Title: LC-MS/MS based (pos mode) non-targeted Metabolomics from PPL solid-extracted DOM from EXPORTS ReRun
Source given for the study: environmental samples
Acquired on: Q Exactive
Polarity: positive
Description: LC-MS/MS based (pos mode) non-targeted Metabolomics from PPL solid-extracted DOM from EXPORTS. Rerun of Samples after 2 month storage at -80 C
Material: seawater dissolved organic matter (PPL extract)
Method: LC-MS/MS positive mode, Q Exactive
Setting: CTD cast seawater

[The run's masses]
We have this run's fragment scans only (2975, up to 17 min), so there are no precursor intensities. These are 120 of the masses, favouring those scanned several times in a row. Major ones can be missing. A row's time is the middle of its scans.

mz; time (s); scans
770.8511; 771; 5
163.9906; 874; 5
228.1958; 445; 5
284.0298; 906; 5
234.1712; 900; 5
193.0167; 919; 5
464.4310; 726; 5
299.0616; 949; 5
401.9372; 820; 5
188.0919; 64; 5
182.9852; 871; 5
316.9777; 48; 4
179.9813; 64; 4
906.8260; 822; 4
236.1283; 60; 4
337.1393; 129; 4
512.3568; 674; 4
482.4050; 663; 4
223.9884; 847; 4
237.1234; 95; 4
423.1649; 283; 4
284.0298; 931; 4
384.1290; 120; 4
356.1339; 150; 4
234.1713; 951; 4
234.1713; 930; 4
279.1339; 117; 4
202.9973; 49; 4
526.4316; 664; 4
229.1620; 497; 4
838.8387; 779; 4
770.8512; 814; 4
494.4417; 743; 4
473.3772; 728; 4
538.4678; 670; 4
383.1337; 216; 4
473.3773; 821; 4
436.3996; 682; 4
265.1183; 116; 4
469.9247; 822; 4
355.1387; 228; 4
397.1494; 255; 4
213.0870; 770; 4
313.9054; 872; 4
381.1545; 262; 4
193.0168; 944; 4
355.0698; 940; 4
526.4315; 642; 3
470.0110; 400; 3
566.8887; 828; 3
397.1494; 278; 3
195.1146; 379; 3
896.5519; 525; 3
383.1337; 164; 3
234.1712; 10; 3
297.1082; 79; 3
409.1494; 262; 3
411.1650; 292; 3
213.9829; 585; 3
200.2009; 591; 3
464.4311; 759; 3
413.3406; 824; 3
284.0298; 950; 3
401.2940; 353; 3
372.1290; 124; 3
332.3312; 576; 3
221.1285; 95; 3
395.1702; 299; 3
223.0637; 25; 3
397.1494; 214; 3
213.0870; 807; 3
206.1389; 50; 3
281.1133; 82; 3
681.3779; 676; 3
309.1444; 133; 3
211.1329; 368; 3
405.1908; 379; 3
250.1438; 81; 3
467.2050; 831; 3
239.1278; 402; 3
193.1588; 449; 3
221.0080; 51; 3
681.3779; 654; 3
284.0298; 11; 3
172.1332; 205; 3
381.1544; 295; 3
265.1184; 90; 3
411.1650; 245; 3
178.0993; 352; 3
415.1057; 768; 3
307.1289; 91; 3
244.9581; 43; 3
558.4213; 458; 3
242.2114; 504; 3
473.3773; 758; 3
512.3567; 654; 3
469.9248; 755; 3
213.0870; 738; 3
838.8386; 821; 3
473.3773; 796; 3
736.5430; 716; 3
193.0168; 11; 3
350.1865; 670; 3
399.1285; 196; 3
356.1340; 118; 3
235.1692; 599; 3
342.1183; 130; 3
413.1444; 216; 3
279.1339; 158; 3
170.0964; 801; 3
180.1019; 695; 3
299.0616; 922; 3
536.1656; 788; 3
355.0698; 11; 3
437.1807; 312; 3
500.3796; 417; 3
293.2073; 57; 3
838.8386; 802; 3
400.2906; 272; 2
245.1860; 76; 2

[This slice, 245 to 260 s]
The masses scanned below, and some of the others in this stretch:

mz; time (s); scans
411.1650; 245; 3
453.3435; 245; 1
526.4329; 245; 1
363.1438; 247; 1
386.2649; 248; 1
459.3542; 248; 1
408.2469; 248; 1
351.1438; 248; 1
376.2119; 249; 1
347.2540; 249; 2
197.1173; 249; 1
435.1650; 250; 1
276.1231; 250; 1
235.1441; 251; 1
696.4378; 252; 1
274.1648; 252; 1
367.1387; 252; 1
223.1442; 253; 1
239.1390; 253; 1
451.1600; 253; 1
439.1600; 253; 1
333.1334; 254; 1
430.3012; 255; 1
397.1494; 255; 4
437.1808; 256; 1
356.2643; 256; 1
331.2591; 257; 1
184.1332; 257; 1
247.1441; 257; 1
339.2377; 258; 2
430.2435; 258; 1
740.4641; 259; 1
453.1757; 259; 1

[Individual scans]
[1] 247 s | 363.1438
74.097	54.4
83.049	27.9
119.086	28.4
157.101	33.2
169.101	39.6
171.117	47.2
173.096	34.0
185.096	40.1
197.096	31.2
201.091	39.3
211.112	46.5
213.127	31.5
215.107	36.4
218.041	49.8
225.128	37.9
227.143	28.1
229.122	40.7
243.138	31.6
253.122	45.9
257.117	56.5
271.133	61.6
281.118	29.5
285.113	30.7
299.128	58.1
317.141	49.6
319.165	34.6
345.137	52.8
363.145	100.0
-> Ion C19H23O7+, likely [M+H]+ of C19H22O7; structure open. Estimated probability 0.90.
Chance of each structure for C19H22O7 [M+H]+:
  28% Nagilactone C, CC(C)c1oc(=O)cc2c1C(O)C1OC(=O)C3(C)C(O)C4OC4C2(C)C13
  72% something else

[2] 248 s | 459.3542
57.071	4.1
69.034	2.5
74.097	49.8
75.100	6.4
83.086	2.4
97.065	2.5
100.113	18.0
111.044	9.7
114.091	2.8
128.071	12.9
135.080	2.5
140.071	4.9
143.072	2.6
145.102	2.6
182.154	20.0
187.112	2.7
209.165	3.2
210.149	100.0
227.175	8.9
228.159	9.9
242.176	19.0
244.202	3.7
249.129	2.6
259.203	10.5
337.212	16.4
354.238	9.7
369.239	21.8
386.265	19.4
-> Fragments with one fitting formula: 128.071 C6H10NO2+, 111.044 C6H7O2+, 100.113 C6H14N+, 74.097 C4H12N+.

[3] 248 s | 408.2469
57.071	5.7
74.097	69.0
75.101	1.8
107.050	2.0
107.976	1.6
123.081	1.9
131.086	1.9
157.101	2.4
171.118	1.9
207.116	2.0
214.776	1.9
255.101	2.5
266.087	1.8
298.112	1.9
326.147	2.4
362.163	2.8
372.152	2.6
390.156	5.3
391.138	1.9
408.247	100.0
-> Ion C19H35N3NaO5+, likely [M+Na]+ of C19H35N3O5; structure open. Estimated probability 0.77. Likely class: Fatty Acyls. Another ion of the same compound would help confirm this.

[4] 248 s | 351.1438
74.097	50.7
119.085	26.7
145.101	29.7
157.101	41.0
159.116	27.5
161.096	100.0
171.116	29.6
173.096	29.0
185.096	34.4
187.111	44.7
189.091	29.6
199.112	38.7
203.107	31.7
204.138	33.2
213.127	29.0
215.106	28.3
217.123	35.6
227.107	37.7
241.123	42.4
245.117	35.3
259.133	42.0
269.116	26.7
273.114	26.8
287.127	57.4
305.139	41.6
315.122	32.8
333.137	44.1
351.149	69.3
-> Mass differences fit CH2O2 to 305.139, C6H10O5 to 189.091. Fragments with one fitting formula: 157.101 C12H13+, 145.101 C11H13+, 74.097 C4H12N+.

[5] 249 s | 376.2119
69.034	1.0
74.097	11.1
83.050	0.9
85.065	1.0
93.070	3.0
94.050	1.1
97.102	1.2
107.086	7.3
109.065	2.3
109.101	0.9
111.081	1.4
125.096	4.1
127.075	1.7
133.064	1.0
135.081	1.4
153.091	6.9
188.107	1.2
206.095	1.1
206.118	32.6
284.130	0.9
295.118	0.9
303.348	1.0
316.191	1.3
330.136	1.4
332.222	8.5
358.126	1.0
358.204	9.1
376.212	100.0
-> Peaks explained: 206.118 C12H16NO2+, 74.097 C4H12N+. The ion is C21H30NO5+. Estimated probability 0.97.

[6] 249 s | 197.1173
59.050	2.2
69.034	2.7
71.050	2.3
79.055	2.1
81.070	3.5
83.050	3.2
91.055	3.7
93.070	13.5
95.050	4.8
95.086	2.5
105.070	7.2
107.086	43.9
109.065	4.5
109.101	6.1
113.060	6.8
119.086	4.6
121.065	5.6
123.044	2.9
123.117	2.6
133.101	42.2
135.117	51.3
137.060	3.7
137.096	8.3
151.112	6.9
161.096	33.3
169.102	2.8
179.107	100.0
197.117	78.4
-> The precursor loses H2O (water) to 179.107. C11H16O3, seen as [M+H]+. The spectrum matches Loliolide, CC1(C)CC(O)CC2(C)OC(=O)C=C12 (MSI level 2). (Benzofurans)

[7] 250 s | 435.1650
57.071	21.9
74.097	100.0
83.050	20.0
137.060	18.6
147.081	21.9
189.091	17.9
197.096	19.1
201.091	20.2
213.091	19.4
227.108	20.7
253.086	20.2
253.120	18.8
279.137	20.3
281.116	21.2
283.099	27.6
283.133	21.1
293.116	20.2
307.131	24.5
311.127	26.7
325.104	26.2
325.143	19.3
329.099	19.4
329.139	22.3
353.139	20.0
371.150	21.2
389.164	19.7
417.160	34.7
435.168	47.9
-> Assigned ions: 329.139 C19H21O5+, 57.071 C4H9+. Best ion formula, uncertain: C22H27O9+.

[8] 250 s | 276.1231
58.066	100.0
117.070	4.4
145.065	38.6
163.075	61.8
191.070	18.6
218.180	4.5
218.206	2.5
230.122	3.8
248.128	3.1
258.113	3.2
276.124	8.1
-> Fragments: 163.075 C10H11O2+, 58.066 C3H8N+. The ion is C15H18NO4+. Estimated probability 1.00. Likely class: Carboxylic acids and derivatives.

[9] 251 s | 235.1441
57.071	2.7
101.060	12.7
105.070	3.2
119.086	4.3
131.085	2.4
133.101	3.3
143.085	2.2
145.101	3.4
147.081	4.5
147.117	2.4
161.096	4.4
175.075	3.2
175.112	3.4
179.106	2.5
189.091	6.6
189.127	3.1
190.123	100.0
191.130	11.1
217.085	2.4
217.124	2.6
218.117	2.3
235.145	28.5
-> Fragment formulas: 190.123 C12H16NO+, 189.091 C12H13O2+, 147.081 C10H11O+, 101.060 C5H9O2+. Ion C13H19N2O2+, likely [M+H]+ of C13H18N2O2; structure open. Estimated probability 0.88.

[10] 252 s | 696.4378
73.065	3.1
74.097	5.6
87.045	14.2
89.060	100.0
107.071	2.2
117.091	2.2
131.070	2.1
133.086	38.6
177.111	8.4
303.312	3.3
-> Fragments: 133.086 C6H13O3+, 89.060 C4H9O2+, 87.045 C4H7O2+. Likely HO-PEG15-OH, OCCOCCOCCOCCOCCOCCOCCOCCOCCOCCOCCOCCOCCOCCOCCO (C30H62O16, [M+NH4]+). Estimated probability 0.89. Likely class: Organooxygen compounds.
Chance of each structure for C30H62O16 [M+NH4]+:
  89% HO-PEG15-OH, OCCOCCOCCOCCOCCOCCOCCOCCOCCOCCOCCOCCOCCOCCOCCO
  11% something else

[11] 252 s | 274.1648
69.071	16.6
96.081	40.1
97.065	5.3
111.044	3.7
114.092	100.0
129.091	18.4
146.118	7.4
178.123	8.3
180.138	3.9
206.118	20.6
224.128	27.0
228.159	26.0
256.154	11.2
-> The ion is C13H24NO5+. Estimated probability 1.00. Likely class: Fatty Acyls.

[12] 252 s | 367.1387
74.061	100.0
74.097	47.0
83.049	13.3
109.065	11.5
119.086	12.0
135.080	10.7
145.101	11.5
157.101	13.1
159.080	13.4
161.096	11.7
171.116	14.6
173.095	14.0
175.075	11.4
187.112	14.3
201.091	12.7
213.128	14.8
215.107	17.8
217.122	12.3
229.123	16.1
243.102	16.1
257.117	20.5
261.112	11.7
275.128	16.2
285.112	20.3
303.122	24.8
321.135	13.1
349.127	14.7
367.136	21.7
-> Assigned product ions: 243.102 C15H15O3+, 229.123 C15H17O2+, 215.107 C14H15O2+, 213.128 C15H17O+, 187.112 C13H15O+, 171.116 C13H15+. Ion C18H23O8+, likely [M+H]+ of C18H22O8; structure open.

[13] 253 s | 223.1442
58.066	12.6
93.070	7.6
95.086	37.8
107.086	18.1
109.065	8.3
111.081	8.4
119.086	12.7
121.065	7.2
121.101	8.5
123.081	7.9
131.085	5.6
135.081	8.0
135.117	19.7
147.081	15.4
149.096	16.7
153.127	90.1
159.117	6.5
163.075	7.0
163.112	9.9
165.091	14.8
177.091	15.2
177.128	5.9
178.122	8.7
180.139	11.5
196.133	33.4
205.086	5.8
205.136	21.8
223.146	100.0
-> Fragments: 196.133 C11H18NO2+, 153.127 C10H17O+, 135.117 C10H15+, 95.086 C7H11+. The ion is C12H19N2O2+. Estimated probability 0.94.

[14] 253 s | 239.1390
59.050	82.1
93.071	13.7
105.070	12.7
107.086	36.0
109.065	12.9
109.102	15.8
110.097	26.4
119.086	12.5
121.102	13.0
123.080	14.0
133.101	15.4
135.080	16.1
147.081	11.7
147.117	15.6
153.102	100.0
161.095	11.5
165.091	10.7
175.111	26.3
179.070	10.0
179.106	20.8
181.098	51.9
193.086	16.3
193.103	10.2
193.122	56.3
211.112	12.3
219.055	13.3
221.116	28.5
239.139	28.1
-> Best ion formula, uncertain: C12H19N2O3+. Another ion of the same compound would help confirm this. Estimated probability 0.72.

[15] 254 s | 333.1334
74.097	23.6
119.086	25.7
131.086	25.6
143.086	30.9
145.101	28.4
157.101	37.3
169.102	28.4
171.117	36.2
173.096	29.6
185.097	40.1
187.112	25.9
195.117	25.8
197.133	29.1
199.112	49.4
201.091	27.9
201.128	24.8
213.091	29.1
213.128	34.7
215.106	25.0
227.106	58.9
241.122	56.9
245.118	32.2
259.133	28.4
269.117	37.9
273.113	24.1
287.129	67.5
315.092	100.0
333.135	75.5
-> Peaks explained: 287.129 C17H19O4+, 241.122 C16H17O2+. Ion C18H21O6+, likely [M+H]+ of C18H20O6; structure open. Estimated probability 0.79.

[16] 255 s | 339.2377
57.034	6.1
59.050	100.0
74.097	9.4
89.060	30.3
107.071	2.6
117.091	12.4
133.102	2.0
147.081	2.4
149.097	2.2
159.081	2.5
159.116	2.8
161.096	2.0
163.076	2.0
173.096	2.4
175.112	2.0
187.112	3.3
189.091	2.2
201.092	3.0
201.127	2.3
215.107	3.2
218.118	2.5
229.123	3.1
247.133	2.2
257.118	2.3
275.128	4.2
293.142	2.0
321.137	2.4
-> Fragments: 117.091 C6H13O2+, 89.060 C4H9O2+, 59.050 C3H7O+. Ion C16H35O7+, likely [M+H]+ of C16H34O7; structure open. Estimated probability 0.93. Likely class: Organooxygen compounds.

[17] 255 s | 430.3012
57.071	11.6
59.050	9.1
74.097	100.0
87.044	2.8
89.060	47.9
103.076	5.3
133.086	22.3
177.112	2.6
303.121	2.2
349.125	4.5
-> Fragments with one fitting formula: 133.086 C6H13O3+, 103.076 C5H11O2+, 89.060 C4H9O2+, 74.097 C4H12N+. Often a marker: 133.086 (polyethylene glycol unit), 89.060 (polyethylene glycol unit); isomers are possible.

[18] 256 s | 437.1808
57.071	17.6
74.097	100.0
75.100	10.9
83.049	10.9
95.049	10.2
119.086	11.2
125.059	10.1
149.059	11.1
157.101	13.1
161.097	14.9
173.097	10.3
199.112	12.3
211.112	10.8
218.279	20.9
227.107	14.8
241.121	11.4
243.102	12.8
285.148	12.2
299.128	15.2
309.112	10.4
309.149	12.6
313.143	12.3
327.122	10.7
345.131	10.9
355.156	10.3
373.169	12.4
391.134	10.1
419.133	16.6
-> Best ion formula, uncertain: C22H29O9+.

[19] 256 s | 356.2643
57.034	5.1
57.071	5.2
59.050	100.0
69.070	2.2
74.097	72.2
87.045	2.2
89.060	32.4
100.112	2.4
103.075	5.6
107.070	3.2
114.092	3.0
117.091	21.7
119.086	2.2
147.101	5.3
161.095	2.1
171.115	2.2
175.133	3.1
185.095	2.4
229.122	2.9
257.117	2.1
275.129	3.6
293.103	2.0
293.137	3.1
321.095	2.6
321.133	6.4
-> Comes out with scan 16, and the two masses fit one molecule, C16H34O7, as [M+H]+ there and [M+NH4]+ here. So this ion is probably C16H38NO7+.

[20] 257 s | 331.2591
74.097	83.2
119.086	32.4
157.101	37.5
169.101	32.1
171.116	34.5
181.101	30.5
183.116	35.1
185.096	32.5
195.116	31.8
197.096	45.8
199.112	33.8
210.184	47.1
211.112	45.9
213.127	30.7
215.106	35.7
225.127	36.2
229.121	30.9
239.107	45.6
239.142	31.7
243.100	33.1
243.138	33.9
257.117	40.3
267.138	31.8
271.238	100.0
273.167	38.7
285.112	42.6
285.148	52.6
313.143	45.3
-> Mass differences fit C2H4O2 to 271.238. Fragments with one fitting formula: 119.086 C9H11+, 74.097 C4H12N+.

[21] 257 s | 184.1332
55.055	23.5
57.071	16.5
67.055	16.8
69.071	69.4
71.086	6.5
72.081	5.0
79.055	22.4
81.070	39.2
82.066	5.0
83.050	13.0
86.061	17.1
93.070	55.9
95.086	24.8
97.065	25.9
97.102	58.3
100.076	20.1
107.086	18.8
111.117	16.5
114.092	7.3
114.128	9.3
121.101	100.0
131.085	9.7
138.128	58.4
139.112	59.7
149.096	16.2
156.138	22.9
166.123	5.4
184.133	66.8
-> The ion is C10H18NO2+. Estimated probability 1.00.
Chance of each structure:
  8% azacycloundecane-2,11-dione, O=C1CCCCCCCCC(=O)N1 as [M+H]+
  5% 10-amino-10-oxodecanoic acid, NC(=O)CCCCCCCCC(=O)O as [M+H-H2O]+
  87% something else

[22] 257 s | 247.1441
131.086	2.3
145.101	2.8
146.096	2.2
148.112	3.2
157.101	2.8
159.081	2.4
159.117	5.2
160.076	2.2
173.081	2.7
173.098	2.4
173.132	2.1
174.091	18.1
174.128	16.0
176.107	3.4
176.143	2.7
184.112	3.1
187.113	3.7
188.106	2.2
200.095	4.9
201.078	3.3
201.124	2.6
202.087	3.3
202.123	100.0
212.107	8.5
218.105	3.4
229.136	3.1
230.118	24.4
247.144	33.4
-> Peaks explained: 230.118 C14H16NO2+, 202.123 C13H16NO+, 174.128 C12H16N+, 174.091 C11H12NO+. The ion is C14H19N2O2+. Estimated probability 1.00.

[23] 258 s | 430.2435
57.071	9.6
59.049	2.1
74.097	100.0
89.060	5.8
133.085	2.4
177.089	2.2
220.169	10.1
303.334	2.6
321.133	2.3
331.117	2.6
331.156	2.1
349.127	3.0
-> Fragments with one fitting formula: 89.060 C4H9O2+, 74.097 C4H12N+.

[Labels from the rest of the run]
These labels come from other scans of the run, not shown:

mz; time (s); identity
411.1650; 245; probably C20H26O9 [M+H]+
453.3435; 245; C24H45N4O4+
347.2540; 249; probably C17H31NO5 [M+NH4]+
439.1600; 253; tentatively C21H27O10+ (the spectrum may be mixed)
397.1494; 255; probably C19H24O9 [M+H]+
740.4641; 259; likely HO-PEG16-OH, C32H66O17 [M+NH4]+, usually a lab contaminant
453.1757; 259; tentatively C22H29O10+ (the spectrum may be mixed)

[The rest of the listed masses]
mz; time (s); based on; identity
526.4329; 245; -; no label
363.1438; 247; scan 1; probably C19H22O7 [M+H]+
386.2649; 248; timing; probably [M+H]+ of the molecule that gives 408.2469 (C19H35N3O5)
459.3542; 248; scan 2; no label
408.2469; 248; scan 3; probably C19H35N3O5 [M+Na]+
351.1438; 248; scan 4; no label
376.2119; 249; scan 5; C21H30NO5+
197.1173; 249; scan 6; putatively Loliolide, C11H16O3 [M+H]+
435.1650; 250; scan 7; tentatively C22H27O9+
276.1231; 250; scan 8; C15H18NO4+
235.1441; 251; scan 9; probably C13H18N2O2 [M+H]+
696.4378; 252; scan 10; likely HO-PEG15-OH, C30H62O16 [M+NH4]+, usually a lab contaminant
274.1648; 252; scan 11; C13H24NO5+
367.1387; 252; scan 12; probably C18H22O8 [M+H]+
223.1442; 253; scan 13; C12H19N2O2+
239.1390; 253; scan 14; tentatively C12H19N2O3+
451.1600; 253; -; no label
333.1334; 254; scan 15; probably C18H20O6 [M+H]+
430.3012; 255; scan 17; no label
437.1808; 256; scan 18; tentatively C22H29O9+
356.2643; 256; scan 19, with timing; probably [M+NH4]+ of the molecule that gives 339.2377 (C16H34O7)
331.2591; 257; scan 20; no label
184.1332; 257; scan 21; C10H18NO2+
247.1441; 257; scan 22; C14H19N2O2+
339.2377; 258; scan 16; probably C16H34O7 [M+H]+
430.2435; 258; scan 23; no label

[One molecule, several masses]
- At 248 s, 2 masses probably come from one molecule, C19H35N3O5: 408.2469 [M+Na]+ and 386.2649 [M+H]+.
- At 258 s, 2 masses probably come from one molecule, C16H34O7: 339.2377 [M+H]+ and 356.2643 [M+NH4]+.